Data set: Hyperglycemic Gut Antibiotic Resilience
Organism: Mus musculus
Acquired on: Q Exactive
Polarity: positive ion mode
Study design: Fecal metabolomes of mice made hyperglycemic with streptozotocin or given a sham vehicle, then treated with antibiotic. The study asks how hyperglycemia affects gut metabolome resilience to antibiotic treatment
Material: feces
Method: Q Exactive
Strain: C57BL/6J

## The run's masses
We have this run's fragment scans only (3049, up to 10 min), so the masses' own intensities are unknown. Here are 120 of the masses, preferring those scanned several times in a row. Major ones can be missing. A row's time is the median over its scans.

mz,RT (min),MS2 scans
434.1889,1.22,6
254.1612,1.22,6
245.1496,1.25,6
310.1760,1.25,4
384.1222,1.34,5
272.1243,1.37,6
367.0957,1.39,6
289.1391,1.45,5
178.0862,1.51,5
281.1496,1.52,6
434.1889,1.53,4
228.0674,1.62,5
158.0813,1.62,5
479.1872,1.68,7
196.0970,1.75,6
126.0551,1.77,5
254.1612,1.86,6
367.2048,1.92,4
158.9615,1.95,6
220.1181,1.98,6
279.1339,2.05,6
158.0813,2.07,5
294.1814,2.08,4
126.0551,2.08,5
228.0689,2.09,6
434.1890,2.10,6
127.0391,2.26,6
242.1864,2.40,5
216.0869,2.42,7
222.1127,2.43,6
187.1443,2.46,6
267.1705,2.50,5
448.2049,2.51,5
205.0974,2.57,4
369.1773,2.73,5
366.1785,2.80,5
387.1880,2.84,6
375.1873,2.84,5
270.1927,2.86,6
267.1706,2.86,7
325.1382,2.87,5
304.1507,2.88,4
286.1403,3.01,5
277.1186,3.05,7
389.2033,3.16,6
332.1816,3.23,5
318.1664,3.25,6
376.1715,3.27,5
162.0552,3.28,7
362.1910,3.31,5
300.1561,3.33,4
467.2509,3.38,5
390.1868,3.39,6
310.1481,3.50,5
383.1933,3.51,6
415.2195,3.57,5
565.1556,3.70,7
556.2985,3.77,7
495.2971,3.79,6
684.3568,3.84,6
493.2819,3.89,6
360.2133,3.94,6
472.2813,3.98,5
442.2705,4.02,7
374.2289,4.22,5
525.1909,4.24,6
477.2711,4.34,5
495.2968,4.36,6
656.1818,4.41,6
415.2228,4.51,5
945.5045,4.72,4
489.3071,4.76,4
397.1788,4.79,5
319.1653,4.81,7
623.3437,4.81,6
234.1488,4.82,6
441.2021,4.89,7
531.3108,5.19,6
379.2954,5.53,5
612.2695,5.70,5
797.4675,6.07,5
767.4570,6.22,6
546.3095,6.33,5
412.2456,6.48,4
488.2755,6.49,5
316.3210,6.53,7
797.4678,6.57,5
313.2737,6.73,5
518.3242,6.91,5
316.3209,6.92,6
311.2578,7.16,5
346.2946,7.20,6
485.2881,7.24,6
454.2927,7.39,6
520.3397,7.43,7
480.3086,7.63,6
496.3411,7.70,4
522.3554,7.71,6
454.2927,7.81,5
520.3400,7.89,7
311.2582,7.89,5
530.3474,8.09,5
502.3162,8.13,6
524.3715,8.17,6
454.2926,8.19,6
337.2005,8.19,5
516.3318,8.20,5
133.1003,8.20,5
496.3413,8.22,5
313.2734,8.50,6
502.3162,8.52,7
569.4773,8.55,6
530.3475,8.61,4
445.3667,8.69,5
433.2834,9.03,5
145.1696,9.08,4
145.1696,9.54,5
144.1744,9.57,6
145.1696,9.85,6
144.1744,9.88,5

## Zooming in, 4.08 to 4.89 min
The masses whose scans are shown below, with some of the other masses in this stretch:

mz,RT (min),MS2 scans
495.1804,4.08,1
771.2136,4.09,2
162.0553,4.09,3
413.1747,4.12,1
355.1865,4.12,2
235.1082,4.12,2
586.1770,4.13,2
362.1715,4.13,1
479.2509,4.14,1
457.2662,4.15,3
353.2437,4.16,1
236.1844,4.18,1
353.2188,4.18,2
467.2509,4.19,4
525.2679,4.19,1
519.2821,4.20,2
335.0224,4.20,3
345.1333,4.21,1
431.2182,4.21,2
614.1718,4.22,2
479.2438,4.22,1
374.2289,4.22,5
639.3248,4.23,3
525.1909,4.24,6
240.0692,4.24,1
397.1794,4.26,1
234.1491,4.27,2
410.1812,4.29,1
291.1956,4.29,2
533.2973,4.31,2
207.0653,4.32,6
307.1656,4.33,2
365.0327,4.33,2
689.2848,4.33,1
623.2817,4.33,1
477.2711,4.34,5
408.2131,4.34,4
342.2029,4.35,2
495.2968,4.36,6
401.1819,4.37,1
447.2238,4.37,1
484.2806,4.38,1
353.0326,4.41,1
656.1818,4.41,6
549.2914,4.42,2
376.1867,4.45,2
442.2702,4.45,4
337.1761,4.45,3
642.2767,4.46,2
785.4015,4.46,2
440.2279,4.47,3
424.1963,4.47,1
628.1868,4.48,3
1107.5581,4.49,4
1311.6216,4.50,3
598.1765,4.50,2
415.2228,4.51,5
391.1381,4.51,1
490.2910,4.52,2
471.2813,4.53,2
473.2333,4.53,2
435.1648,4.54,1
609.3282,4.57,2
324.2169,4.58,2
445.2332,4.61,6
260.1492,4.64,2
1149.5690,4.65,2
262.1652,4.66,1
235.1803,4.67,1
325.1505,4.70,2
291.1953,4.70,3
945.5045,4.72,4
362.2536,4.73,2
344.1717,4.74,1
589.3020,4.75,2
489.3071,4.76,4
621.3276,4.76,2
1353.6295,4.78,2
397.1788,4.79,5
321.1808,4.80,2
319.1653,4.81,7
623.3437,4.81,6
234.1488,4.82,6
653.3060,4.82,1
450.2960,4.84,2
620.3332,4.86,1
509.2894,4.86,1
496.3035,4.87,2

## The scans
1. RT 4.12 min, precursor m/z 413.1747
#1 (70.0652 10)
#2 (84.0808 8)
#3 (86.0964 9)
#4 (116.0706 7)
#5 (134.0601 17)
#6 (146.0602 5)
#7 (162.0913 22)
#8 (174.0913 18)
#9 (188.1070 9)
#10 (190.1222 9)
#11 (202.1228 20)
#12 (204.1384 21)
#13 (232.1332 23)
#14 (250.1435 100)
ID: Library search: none. Formula candidates: C19H29N2O6S+ 0.26. Small ions: 116.0706 C5H10NO2+, 86.0964 C5H12N+, 84.0808 C5H10N+, 70.0652 C4H8N+.

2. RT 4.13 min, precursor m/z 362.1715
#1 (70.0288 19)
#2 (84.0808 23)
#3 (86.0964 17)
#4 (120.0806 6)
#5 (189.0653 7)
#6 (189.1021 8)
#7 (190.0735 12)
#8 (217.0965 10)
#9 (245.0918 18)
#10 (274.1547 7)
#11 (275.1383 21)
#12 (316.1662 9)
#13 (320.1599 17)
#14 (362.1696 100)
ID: Ion formula probably C18H24N3O5+.
Assigned peaks: 362.1696 precursor; 320.1599 C16H22N3O4+; 316.1662 C17H22N3O3+; 275.1383 C15H19N2O3+; 274.1547 C15H20N3O2+; 245.0918 C13H13N2O3+; 217.0965 C12H13N2O2+; 190.0735 C10H10N2O2+•; 189.1021 C11H13N2O+; 189.0653 C10H9N2O2+; 120.0806 C8H10N+; 86.0964 C5H12N+; 84.0808 C5H10N+; 70.0288 C3H4NO+

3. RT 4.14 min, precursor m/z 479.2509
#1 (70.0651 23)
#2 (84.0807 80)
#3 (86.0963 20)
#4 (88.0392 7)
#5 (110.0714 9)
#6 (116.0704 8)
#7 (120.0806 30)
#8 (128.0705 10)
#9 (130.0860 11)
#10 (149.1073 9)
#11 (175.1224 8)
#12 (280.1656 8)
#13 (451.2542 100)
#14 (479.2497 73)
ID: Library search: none. Formula candidates: C23H35N4O7+ 0.33. Mass differences fit CO to 451.2542. Small ions: 149.1073 C9H13N2+, 130.0860 C6H12NO2+, 128.0705 C6H10NO2+, 120.0806 C8H10N+, 116.0704 C5H10NO2+, 110.0714 C5H8N3+, 88.0392 C3H6NO2+, 86.0963 C5H12N+, 84.0807 C5H10N+, 70.0651 C4H8N+. Often a marker: 120.0806 (phenylalanine immonium), 86.0963 (leucine or isoleucine immonium), 84.0807 (lysine or pipecolate immonium); isomers are possible.

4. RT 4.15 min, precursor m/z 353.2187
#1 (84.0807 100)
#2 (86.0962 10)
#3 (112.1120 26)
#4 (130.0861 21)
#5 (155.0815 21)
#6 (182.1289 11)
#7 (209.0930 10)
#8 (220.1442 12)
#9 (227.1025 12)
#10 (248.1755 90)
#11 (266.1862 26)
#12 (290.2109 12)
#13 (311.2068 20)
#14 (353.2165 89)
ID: Ion formula probably C17H29N4O4+.
Assigned peaks: 353.2165 precursor; 311.2068 C15H27N4O3+; 290.2109 C16H26N4O+•; 266.1862 C14H24N3O2+; 248.1755 C14H22N3O+; 227.1025 C10H15N2O4+; 220.1442 C12H18N3O+; 182.1289 C9H16N3O+; 155.0815 C7H11N2O2+; 130.0861 C6H12NO2+; 112.1120 C7H14N+; 86.0962 C5H12N+; 84.0807 C5H10N+

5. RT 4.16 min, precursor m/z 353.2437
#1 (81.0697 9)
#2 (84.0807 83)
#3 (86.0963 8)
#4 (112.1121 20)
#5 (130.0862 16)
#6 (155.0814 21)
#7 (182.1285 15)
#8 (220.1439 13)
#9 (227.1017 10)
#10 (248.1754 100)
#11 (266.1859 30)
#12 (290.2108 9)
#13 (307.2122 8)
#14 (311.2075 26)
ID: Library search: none. No formula scored well. Small ions: 155.0814 C7H11N2O2+, 130.0862 C6H12NO2+, 112.1121 C7H14N+, 86.0963 C5H12N+, 84.0807 C5H10N+, 81.0697 C6H9+. Often a marker: 84.0807 (lysine or pipecolate immonium); isomers are possible.

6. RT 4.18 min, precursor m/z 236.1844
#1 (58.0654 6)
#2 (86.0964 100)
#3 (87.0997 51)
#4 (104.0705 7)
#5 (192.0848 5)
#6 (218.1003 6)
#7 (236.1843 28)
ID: Ion C14H23N2O+, likely [M+H]+ of C14H22N2O; structure open. What was isolated is the M+1 isotope of that ion.

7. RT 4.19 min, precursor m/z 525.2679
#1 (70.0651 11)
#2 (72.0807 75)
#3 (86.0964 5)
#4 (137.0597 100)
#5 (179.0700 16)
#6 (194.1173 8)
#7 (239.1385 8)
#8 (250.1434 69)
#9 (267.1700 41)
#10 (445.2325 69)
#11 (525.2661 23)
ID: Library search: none. No formula scored well. Small ions: 72.0807 C4H10N+, 70.0651 C4H8N+.

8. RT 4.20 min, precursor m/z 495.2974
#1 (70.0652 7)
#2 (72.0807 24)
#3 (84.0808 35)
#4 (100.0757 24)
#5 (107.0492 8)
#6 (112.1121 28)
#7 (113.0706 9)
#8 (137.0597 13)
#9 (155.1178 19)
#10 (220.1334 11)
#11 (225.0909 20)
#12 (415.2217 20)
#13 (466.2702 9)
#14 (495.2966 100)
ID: Ion C28H39N4O4+, likely [M+H]+ of C28H38N4O4; structure open.
Ranked candidates for C28H38N4O4 [M+H]+: O=C1CC2NCCCNCCCCN(CCCN1)C(=O)CCc1ccc(O)c(c1)Oc1ccc2cc1 (in silico): 13%; O=C1CC2NCCCNCCCCN(CCCN1)C(=O)C(Cc1ccc(O)cc1)c1cc2ccc1O (in silico): 3%; not listed: 84%
Assigned peaks: 495.2966 precursor; 466.2702 C27H36N3O4+; 225.0909 C15H13O2+; 220.1334 C13H18NO2+; 155.1178 C8H15N2O+; 137.0597 C8H9O2+; 113.0706 C5H9N2O+; 112.1121 C7H14N+; 107.0492 C7H7O+; 100.0757 C5H10NO+; 84.0808 C5H10N+; 72.0807 C4H10N+; 70.0652 C4H8N+

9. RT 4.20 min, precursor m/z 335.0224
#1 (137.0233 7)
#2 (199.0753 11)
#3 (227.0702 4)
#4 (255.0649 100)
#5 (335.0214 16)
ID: Ion C15H11O7S+, likely [M+H]+ of C15H10O7S; structure open. Class: Isoflavonoids.
Ranked candidates for C15H10O7S [M+H]+: [3-(4-hydroxyphenyl)-4-oxochromen-7-yl] hydrogen sulfate, O=c1c(-c2ccc(O)cc2)coc2cc(OS(=O)(=O)O)ccc12: 19%; Daidzein 4'-sulfate, O=c1c(-c2ccc(OS(=O)(=O)O)cc2)coc2cc(O)ccc12: 12%; not listed: 69%
Assigned peaks: 335.0214 precursor; 255.0649 C15H11O4+; 227.0702 C14H11O3+; 199.0753 C13H11O2+; 137.0233 C7H5O3+

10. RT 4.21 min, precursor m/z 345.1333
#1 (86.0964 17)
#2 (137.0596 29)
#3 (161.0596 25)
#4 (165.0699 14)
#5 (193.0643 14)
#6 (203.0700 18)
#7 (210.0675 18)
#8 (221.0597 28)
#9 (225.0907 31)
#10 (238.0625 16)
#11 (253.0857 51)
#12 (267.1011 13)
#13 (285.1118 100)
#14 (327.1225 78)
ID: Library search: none. No formula scored well. Mass differences fit H2O to 327.1225, C2H4O2 to 285.1118, C6H12O6 to 165.0699. Small ions: 86.0964 C5H12N+. Often a marker: 86.0964 (leucine or isoleucine immonium); isomers are possible.

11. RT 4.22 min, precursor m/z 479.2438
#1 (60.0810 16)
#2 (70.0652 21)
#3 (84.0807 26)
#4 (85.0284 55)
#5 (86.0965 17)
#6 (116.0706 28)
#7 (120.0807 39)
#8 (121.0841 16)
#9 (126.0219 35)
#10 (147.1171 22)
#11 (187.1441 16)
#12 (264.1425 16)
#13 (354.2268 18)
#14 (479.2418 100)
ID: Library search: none. No formula scored well. Small ions: 147.1171 C11H15+, 120.0807 C8H10N+, 116.0706 C5H10NO2+, 86.0965 C5H12N+, 85.0284 C4H5O2+, 84.0807 C5H10N+, 70.0652 C4H8N+, 60.0810 C3H10N+. Often a marker: 120.0807 (phenylalanine immonium), 86.0965 (leucine or isoleucine immonium), 85.0284 (the acylcarnitine marker); isomers are possible.

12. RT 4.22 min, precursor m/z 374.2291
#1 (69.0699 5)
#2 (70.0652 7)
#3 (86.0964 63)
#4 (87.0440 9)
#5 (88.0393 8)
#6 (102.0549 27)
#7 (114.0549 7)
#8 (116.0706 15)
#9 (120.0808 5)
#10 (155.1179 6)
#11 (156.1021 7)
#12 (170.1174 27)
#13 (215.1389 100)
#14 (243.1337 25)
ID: Ion C17H32N3O6+, likely [M+H]+ of C17H31N3O6; structure open. Class: Polypeptides.
Assigned peaks: 243.1337 C11H19N2O4+; 215.1389 C10H19N2O3+; 170.1174 C9H16NO2+; 156.1021 C8H14NO2+; 155.1179 C8H15N2O+; 120.0808 C8H10N+; 116.0706 C5H10NO2+; 114.0549 C5H8NO2+; 102.0549 C4H8NO2+; 88.0393 C3H6NO2+; 87.0440 C4H7O2+; 86.0964 C5H12N+; 70.0652 C4H8N+; 69.0699 C5H9+

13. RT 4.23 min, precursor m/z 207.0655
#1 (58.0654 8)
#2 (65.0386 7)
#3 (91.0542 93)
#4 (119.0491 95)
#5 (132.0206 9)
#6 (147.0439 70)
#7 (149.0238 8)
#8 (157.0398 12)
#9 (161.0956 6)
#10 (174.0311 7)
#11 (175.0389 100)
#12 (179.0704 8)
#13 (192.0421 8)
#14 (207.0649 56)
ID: Ion formula C11H11O4+; adduct and structure open. Class: Cinnamic acids and derivatives.
Assigned peaks: 207.0649 precursor; 179.0704 C10H11O3+; 175.0389 C10H7O3+; 149.0238 C8H5O3+; 147.0439 C9H7O2+; 119.0491 C8H7O+; 91.0542 C7H7+; 65.0386 C5H5+

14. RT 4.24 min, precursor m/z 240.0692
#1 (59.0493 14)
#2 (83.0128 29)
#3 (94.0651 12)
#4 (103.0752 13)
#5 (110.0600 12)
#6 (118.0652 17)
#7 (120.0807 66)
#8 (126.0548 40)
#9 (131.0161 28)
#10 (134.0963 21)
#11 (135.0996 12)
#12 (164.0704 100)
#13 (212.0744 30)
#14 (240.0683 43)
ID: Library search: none. Formula candidates: C11H14NO3S+ 0.77. Top candidate: [M+H]+ of C11H13NO3S. Under C11H14NO3S+: peaks explained: 212.0744 C10H14NO2S+, 164.0704 C9H10NO2+, 134.0963 C9H12N+, 131.0161 C5H7O2S+, 126.0548 C6H8NO2+, 120.0807 C8H10N+, 118.0652 C8H8N+, 110.0600 C6H8NO+, 103.0752 C5H11O2+, 94.0651 C6H8N+, 83.0128 C4H3O2+, 59.0493 C3H7O+. Mass differences fit CO to 212.0744.

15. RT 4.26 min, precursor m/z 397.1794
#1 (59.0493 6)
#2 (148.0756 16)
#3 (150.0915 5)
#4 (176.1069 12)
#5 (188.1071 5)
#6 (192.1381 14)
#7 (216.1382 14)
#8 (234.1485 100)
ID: Ion formula probably C19H29N2O5S+.
Assigned peaks: 234.1485 C14H20NO2+; 216.1382 C14H18NO+; 192.1381 C12H18NO+; 188.1071 C12H14NO+; 176.1069 C11H14NO+; 150.0915 C9H12NO+; 148.0756 C9H10NO+; 59.0493 C3H7O+

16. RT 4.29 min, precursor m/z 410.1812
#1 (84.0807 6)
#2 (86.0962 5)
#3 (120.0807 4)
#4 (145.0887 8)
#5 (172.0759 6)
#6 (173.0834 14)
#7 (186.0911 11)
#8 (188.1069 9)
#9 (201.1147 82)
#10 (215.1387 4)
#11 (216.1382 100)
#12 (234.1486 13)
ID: Ion formula probably C20H28NO8+. A better scan would help confirm this.
Assigned peaks: 234.1486 C14H20NO2+; 216.1382 C14H18NO+; 201.1147 C13H15NO+•; 188.1069 C12H14NO+; 186.0911 C12H12NO+; 173.0834 C11H11NO+•; 172.0759 C11H10NO+

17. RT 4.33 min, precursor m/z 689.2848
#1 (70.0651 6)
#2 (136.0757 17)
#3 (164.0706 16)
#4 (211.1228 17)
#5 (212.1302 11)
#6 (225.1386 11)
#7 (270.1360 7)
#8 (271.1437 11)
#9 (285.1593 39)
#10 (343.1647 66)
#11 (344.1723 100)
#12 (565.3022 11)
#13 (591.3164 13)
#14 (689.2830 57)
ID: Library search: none. No formula scored well. Small ions: 136.0757 C8H10NO+, 70.0651 C4H8N+. Often a marker: 136.0757 (tyrosine immonium); isomers are possible.

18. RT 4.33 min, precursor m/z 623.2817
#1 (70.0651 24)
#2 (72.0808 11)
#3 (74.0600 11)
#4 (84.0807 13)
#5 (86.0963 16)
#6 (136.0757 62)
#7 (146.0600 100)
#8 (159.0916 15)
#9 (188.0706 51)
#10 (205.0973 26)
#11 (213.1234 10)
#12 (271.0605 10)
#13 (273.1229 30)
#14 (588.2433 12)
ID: Ion formula probably C31H39N6O8+.
Assigned peaks: 588.2433 C31H34N5O7+; 273.1229 C15H17N2O3+; 213.1234 C10H17N2O3+; 205.0973 C11H13N2O2+; 188.0706 C11H10NO2+; 159.0916 C10H11N2+; 146.0600 C9H8NO+; 136.0757 C8H10NO+; 86.0963 C5H12N+; 84.0807 C5H10N+; 74.0600 C3H8NO+; 72.0808 C4H10N+; 70.0651 C4H8N+

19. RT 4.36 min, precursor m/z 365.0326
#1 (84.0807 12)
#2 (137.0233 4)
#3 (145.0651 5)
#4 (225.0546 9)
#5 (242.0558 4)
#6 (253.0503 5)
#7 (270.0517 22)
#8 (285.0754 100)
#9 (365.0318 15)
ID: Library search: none. No formula scored well. Mass differences fit SO3 to 285.0754. Small ions: 84.0807 C5H10N+.

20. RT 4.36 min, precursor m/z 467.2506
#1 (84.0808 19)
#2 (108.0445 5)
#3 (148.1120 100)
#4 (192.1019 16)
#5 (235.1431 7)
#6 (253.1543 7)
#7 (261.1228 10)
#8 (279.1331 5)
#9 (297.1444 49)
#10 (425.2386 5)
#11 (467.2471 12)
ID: Ion formula probably C22H35N4O7+. Class: Carboxylic acids and derivatives.
Assigned peaks: 467.2471 precursor; 425.2386 C20H33N4O6+; 297.1444 C14H21N2O5+; 279.1331 C14H19N2O4+; 261.1228 C14H17N2O3+; 253.1543 C13H21N2O3+; 235.1431 C13H19N2O2+; 192.1019 C11H14NO2+; 148.1120 C10H14N+; 108.0445 C6H6NO+; 84.0808 C5H10N+

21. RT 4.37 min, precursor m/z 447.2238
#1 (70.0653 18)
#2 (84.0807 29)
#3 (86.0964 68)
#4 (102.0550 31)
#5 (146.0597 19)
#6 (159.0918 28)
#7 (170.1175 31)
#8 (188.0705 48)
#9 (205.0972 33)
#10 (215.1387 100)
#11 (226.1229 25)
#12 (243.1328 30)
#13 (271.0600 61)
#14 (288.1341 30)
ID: Likely Neogen, CCC(C)C(N)C(=O)NC(CCC(=O)O)C(=O)NC(Cc1c[nH]c2ccccc12)C(=O)O or a close isomer (C22H30N4O6, [M+H]+).
Ranked candidates for C22H30N4O6 [M+H]+: Neogen, CCC(C)C(N)C(=O)NC(CCC(=O)O)C(=O)NC(Cc1c[nH]c2ccccc12)C(=O)O: 18%; CC(C)CC(N)C(=O)NC(CCC(=O)O)C(=O)NC(Cc1c[nH]c2ccccc12)C(=O)O: 10%; not listed: 72%
Assigned peaks: 288.1341 C15H18N3O3+; 271.0600 C15H11O5+; 243.1328 C11H19N2O4+; 226.1229 C15H16NO+; 215.1387 C10H19N2O3+; 205.0972 C11H13N2O2+; 188.0705 C11H10NO2+; 170.1175 C9H16NO2+; 159.0918 C10H11N2+; 146.0597 C9H8NO+; 102.0550 C4H8NO2+; 86.0964 C5H12N+; 84.0807 C5H10N+; 70.0653 C4H8N+

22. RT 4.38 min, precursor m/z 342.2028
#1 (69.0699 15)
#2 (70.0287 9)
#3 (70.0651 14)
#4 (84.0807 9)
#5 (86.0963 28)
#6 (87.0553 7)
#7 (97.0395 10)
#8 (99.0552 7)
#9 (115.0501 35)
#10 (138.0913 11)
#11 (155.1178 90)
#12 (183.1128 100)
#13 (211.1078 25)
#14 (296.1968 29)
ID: Ion C16H28N3O5+, likely [M+H]+ of C16H27N3O5; structure open. Class: Carboxylic acids and derivatives.
Assigned peaks: 296.1968 C15H26N3O3+; 211.1078 C10H15N2O3+; 183.1128 C9H15N2O2+; 155.1178 C8H15N2O+; 138.0913 C8H12NO+; 115.0501 C4H7N2O2+; 99.0552 C4H7N2O+; 97.0395 C4H5N2O+; 87.0553 C3H7N2O+; 86.0963 C5H12N+; 84.0807 C5H10N+; 70.0651 C4H8N+; 70.0287 C3H4NO+; 69.0699 C5H9+

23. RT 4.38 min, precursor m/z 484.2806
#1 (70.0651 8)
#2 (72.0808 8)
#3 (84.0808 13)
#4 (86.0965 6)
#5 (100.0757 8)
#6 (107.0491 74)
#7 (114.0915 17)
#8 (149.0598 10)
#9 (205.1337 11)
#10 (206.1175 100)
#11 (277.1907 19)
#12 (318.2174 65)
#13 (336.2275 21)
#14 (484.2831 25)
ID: Tentatively CC(=O)NCCCCN(CCCNC(=O)CCc1ccc(O)cc1)C(=O)CCc1ccc(O)cc1 (C27H37N3O5, [M+H]+).
Ranked candidates for C27H37N3O5 [M+H]+: CC(=O)NCCCCN(CCCNC(=O)CCc1ccc(O)cc1)C(=O)CCc1ccc(O)cc1: 64%; not listed: 36%
Assigned peaks: 484.2831 precursor; 336.2275 C18H30N3O3+; 318.2174 C18H28N3O2+; 277.1907 C16H25N2O2+; 206.1175 C12H16NO2+; 205.1337 C12H17N2O+; 149.0598 C9H9O2+; 114.0915 C6H12NO+; 107.0491 C7H7O+; 100.0757 C5H10NO+; 86.0965 C5H12N+; 84.0808 C5H10N+; 72.0808 C4H10N+; 70.0651 C4H8N+

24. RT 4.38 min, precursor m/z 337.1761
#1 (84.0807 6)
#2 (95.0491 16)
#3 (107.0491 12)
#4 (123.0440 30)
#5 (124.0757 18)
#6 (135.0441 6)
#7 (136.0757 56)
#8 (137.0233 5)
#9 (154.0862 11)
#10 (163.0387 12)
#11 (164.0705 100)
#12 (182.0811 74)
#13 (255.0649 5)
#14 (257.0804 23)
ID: Ion formula probably C17H25N2O5+. This ion alone may not settle the call.
Assigned peaks: 182.0811 C9H12NO3+; 164.0705 C9H10NO2+; 163.0387 C9H7O3+; 154.0862 C8H12NO2+; 137.0233 C7H5O3+; 136.0757 C8H10NO+; 135.0441 C8H7O2+; 124.0757 C7H10NO+; 123.0440 C7H7O2+; 107.0491 C7H7O+; 95.0491 C6H7O+; 84.0807 C5H10N+

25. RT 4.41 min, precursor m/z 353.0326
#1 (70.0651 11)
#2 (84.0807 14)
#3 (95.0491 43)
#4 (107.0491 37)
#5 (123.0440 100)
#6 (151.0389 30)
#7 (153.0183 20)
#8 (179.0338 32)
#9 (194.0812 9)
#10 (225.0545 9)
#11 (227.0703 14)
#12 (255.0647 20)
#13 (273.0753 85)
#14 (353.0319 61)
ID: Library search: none. No formula scored well. Mass differences fit SO3 to 273.0753. Small ions: 123.0440 C7H7O2+, 107.0491 C7H7O+, 95.0491 C6H7O+, 84.0807 C5H10N+, 70.0651 C4H8N+.

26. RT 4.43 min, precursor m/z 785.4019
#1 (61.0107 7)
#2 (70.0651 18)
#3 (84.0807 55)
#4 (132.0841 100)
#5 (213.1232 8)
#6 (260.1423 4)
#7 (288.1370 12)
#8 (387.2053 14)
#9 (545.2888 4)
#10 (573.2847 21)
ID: Ion C38H57N8O8S+, likely [M+H]+ of C38H56N8O8S; structure open.
Ranked candidates for C38H56N8O8S [M+H]+: CSCCC(C(=O)NC(CCC(N)=O)C(=O)NC(C(=O)NC(Cc1c[nH]c2ccccc12)C(=O)N1CCCC1C(=O)N1CCCC1C(=O)O)C(C)C)N(C)C (in silico): 10%; not listed: 90%
Assigned peaks: 132.0841 C6H14NS+; 84.0807 C5H10N+; 70.0651 C4H8N+; 61.0107 C2H5S+

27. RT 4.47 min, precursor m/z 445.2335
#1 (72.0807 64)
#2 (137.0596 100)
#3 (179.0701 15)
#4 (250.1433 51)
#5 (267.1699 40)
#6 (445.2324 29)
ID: Tentatively JBIR-94, COc1cc(CCC(=O)NCCCCNC(=O)CCc2ccc(O)c(OC)c2)ccc1O (C24H32N2O6, [M+H]+). Class: Phenols.
Ranked candidates for C24H32N2O6 [M+H]+: JBIR-94, COc1cc(CCC(=O)NCCCCNC(=O)CCc2ccc(O)c(OC)c2)ccc1O: 69%; not listed: 31%
Assigned peaks: 445.2324 precursor; 267.1699 C14H23N2O3+; 250.1433 C14H20NO3+; 179.0701 C10H11O3+; 137.0596 C8H9O2+; 72.0807 C4H10N+

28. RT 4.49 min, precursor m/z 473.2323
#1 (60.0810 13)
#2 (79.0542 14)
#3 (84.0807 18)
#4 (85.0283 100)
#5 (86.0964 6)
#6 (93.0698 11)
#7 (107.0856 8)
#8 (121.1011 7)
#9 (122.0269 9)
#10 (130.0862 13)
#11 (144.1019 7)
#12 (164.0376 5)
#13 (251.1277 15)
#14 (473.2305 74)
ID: Ion formula probably C22H37N2O7S+. A better scan would help confirm this.
Assigned peaks: 473.2305 precursor; 251.1277 C14H19O4+; 164.0376 C5H10NO3S+; 144.1019 C7H14NO2+; 130.0862 C6H12NO2+; 122.0269 C3H8NO2S+; 121.1011 C9H13+; 107.0856 C8H11+; 93.0698 C7H9+; 86.0964 C5H12N+; 85.0283 C4H5O2+; 84.0807 C5H10N+; 79.0542 C6H7+; 60.0810 C3H10N+

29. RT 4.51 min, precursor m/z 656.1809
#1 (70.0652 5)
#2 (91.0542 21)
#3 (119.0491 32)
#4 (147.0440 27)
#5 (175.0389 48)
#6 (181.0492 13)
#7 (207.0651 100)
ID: Ion C28H34NO17+, likely [M+NH4]+ of C28H30O17; structure open. Class: Organooxygen compounds.
Assigned peaks: 207.0651 C11H11O4+; 181.0492 C9H9O4+; 175.0389 C10H7O3+; 147.0440 C9H7O2+; 119.0491 C8H7O+; 91.0542 C7H7+

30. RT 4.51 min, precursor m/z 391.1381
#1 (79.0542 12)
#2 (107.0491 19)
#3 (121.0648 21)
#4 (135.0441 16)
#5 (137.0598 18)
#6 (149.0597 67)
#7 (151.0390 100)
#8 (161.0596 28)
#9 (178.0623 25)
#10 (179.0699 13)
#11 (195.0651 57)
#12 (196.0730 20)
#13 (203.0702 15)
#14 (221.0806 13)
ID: Ion C20H23O8+, likely [M+H]+ of C20H22O8; structure open.
Assigned peaks: 221.0806 C12H13O4+; 203.0702 C12H11O3+; 196.0730 C10H12O4+•; 195.0651 C10H11O4+; 179.0699 C10H11O3+; 178.0623 C10H10O3+•; 161.0596 C10H9O2+; 151.0390 C8H7O3+; 149.0597 C9H9O2+; 137.0598 C8H9O2+; 135.0441 C8H7O2+; 121.0648 C8H9O+; 107.0491 C7H7O+; 79.0542 C6H7+

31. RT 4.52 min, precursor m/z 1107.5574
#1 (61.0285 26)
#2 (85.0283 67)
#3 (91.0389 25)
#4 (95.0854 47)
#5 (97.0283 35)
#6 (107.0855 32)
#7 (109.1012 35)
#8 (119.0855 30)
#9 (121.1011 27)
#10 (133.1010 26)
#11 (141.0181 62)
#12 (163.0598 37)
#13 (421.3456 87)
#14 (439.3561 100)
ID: [M+H]+ of C53H86O24; a weak lead is CC1(C)CC2C3=CCC4C5(C)CCC(OC6OC(C(=O)O)C(O)C(O)C6OC6OC(CO)C(O)C(O)C6OC6OC(CO)C(O)C(O)C6O)C(C)(CO)C5CCC4(C)C3(C)CCC2(C)C(OC2OCC(O)C(O)C2O)C1O or something close to it. Class: Prenol lipids.
Assigned peaks: 439.3561 C30H47O2+; 421.3456 C30H45O+; 163.0598 C6H11O5+; 141.0181 C6H5O4+; 133.1010 C10H13+; 121.1011 C9H13+; 119.0855 C9H11+; 109.1012 C8H13+; 107.0855 C8H11+; 97.0283 C5H5O2+; 95.0854 C7H11+; 91.0389 C3H7O3+; 85.0283 C4H5O2+; 61.0285 C2H5O2+

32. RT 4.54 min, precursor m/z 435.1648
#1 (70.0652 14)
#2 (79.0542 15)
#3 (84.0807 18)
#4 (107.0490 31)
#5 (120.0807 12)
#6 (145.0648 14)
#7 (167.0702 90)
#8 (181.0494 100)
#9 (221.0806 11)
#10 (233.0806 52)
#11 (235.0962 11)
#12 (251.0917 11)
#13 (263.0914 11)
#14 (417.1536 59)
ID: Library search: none. No formula scored well. Mass differences fit H2O to 417.1536. Small ions: 120.0807 C8H10N+, 107.0490 C7H7O+, 84.0807 C5H10N+, 79.0542 C6H7+, 70.0652 C4H8N+. Often a marker: 84.0807 (lysine or pipecolate immonium); isomers are possible.

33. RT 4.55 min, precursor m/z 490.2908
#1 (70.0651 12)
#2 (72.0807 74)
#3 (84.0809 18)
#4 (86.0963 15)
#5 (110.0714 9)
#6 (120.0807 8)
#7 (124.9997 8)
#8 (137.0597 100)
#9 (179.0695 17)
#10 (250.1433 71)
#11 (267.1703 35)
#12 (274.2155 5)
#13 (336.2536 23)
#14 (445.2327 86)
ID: Ion formula probably C22H46NNaO7P+. This spectrum alone may not be enough to confirm it.
Assigned peaks: 445.2327 C20H39NaO7P+; 336.2536 C20H34NO3+; 250.1433 C14H20NO3+; 179.0695 C10H11O3+; 137.0597 C8H9O2+; 120.0807 C8H10N+; 86.0963 C5H12N+; 84.0809 C5H10N+; 72.0807 C4H10N+; 70.0651 C4H8N+

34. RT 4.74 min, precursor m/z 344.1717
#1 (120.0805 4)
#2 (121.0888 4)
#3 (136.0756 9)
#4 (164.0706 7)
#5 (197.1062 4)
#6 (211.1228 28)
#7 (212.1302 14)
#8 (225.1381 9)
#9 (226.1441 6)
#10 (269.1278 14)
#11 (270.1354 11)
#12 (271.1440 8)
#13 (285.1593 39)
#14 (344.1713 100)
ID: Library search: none. No formula scored well. Mass differences fit C5H8O4 to 212.1302. Small ions: 136.0756 C8H10NO+, 120.0805 C8H10N+. Often a marker: 136.0756 (tyrosine immonium); isomers are possible.

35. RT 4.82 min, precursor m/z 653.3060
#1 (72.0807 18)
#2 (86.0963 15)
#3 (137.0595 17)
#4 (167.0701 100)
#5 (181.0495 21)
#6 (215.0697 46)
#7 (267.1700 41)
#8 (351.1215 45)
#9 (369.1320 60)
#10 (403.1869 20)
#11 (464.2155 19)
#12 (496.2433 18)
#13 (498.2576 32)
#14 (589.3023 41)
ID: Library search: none. Formula candidates: C35H45N2O10+ 0.13. Small ions: 86.0963 C5H12N+, 72.0807 C4H10N+. Often a marker: 86.0963 (leucine or isoleucine immonium); isomers are possible.

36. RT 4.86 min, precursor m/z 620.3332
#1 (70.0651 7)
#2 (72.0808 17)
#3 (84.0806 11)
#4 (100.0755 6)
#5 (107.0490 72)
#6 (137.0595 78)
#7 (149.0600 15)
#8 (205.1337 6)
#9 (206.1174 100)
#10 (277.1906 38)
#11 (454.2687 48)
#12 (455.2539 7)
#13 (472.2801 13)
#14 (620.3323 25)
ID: Ion C35H46N3O7+, likely [M+H]+ of C35H45N3O7; structure open.
Ranked candidates for C35H45N3O7 [M+H]+: COc1cc(CCC(=O)NCCCCN(CCCNC(=O)CCc2ccc(O)cc2)C(=O)CCc2ccc(O)cc2)ccc1O (in silico): 11%; COc1cc(CCC(=O)N(CCCCNC(=O)CCc2ccc(O)cc2)CCCNC(=O)CCc2ccc(O)cc2)ccc1O (in silico): 3%; not listed: 86%
Assigned peaks: 620.3323 precursor; 472.2801 C26H38N3O5+; 455.2539 C26H35N2O5+; 454.2687 C26H36N3O4+; 277.1906 C16H25N2O2+; 206.1174 C12H16NO2+; 205.1337 C12H17N2O+; 149.0600 C9H9O2+; 137.0595 C8H9O2+; 107.0490 C7H7O+; 100.0755 C5H10NO+; 84.0806 C5H10N+; 72.0808 C4H10N+; 70.0651 C4H8N+

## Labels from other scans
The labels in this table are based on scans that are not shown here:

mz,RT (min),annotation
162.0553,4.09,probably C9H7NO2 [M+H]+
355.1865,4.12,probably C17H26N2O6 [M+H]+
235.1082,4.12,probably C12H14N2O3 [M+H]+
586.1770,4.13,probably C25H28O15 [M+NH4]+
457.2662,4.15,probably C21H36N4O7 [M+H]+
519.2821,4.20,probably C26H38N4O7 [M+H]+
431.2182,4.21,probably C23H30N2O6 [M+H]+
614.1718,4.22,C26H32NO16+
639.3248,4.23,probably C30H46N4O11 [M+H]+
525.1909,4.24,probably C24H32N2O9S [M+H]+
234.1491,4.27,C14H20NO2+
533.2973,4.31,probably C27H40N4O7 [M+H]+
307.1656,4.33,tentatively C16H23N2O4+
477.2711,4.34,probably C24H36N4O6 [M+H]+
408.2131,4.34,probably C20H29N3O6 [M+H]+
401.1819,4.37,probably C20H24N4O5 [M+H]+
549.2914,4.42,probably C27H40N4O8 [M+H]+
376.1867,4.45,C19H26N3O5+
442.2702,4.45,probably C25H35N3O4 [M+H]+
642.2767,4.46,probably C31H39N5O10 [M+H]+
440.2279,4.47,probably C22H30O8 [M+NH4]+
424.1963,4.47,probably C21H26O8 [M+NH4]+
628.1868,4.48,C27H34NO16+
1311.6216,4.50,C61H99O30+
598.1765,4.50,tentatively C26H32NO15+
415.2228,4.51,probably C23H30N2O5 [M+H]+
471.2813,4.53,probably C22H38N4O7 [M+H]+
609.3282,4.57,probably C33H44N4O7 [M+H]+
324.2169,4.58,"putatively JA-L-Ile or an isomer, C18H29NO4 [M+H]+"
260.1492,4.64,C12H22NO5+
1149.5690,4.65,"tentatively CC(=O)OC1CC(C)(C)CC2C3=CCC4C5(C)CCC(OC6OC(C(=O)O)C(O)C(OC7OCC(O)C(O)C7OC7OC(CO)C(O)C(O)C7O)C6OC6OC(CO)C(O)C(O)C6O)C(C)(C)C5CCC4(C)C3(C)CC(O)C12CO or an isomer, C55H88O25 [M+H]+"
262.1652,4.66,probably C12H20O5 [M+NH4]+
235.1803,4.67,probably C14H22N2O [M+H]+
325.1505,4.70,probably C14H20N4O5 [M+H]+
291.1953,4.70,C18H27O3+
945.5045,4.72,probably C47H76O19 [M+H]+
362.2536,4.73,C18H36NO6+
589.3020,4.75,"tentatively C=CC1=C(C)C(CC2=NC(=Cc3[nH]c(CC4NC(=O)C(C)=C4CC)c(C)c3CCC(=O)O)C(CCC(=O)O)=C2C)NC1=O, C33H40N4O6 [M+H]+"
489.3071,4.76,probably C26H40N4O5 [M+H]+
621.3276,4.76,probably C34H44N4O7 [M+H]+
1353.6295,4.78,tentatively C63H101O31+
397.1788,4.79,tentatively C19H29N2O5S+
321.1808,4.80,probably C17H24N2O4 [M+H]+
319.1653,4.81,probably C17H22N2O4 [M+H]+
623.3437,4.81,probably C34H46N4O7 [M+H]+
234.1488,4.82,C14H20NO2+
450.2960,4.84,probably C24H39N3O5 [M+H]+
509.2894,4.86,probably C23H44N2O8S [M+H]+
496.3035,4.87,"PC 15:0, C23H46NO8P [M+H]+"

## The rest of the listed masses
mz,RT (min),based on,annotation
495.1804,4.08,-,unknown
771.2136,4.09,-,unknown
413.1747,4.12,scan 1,unknown
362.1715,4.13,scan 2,tentatively C18H24N3O5+
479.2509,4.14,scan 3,unknown
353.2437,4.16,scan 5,unknown
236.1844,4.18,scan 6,perhaps an isotope peak of C14H23N2O+
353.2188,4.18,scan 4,tentatively C17H29N4O4+
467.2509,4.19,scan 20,tentatively C22H35N4O7+
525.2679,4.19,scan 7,unknown
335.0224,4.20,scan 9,probably C15H10O7S [M+H]+
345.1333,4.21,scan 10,unknown
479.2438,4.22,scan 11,unknown
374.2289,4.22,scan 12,probably C17H31N3O6 [M+H]+
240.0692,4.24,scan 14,unknown
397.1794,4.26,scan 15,tentatively C19H29N2O5S+
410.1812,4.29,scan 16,tentatively C20H28NO8+
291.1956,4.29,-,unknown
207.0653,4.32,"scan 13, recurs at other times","C11H11O4+ (perhaps background, or a peak's tail)"
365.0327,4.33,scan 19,unknown
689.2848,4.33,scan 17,unknown
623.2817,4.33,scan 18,tentatively C31H39N6O8+
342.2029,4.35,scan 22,probably C16H27N3O5 [M+H]+
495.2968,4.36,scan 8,probably C28H38N4O4 [M+H]+
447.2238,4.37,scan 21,"likely Neogen or an isomer, C22H30N4O6 [M+H]+"
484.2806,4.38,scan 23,"tentatively CC(=O)NCCCCN(CCCNC(=O)CCc1ccc(O)cc1)C(=O)CCc1ccc(O)cc1, C27H37N3O5 [M+H]+"
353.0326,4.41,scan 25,unknown
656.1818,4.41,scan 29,probably C28H30O17 [M+NH4]+
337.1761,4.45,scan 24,tentatively C17H25N2O5+
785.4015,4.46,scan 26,probably C38H56N8O8S [M+H]+
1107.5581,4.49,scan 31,"tentatively CC1(C)CC2C3=CCC4C5(C)CCC(OC6OC(C(=O)O)C(O)C(O)C6OC6OC(CO)C(O)C(O)C6OC6OC(CO)C(O)C(O)C6O)C(C)(CO)C5CCC4(C)C3(C)CCC2(C)C(OC2OCC(O)C(O)C2O)C1O or an isomer, C53H86O24 [M+H]+"
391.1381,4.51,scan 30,probably C20H22O8 [M+H]+
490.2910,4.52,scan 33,tentatively C22H46NNaO7P+
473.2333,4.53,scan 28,tentatively C22H37N2O7S+
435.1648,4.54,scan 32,unknown
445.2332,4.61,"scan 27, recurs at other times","tentatively JBIR-94, C24H32N2O6 [M+H]+ (perhaps background, or a peak's tail)"
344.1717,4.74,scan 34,unknown
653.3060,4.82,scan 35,unknown
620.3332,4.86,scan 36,probably C35H45N3O7 [M+H]+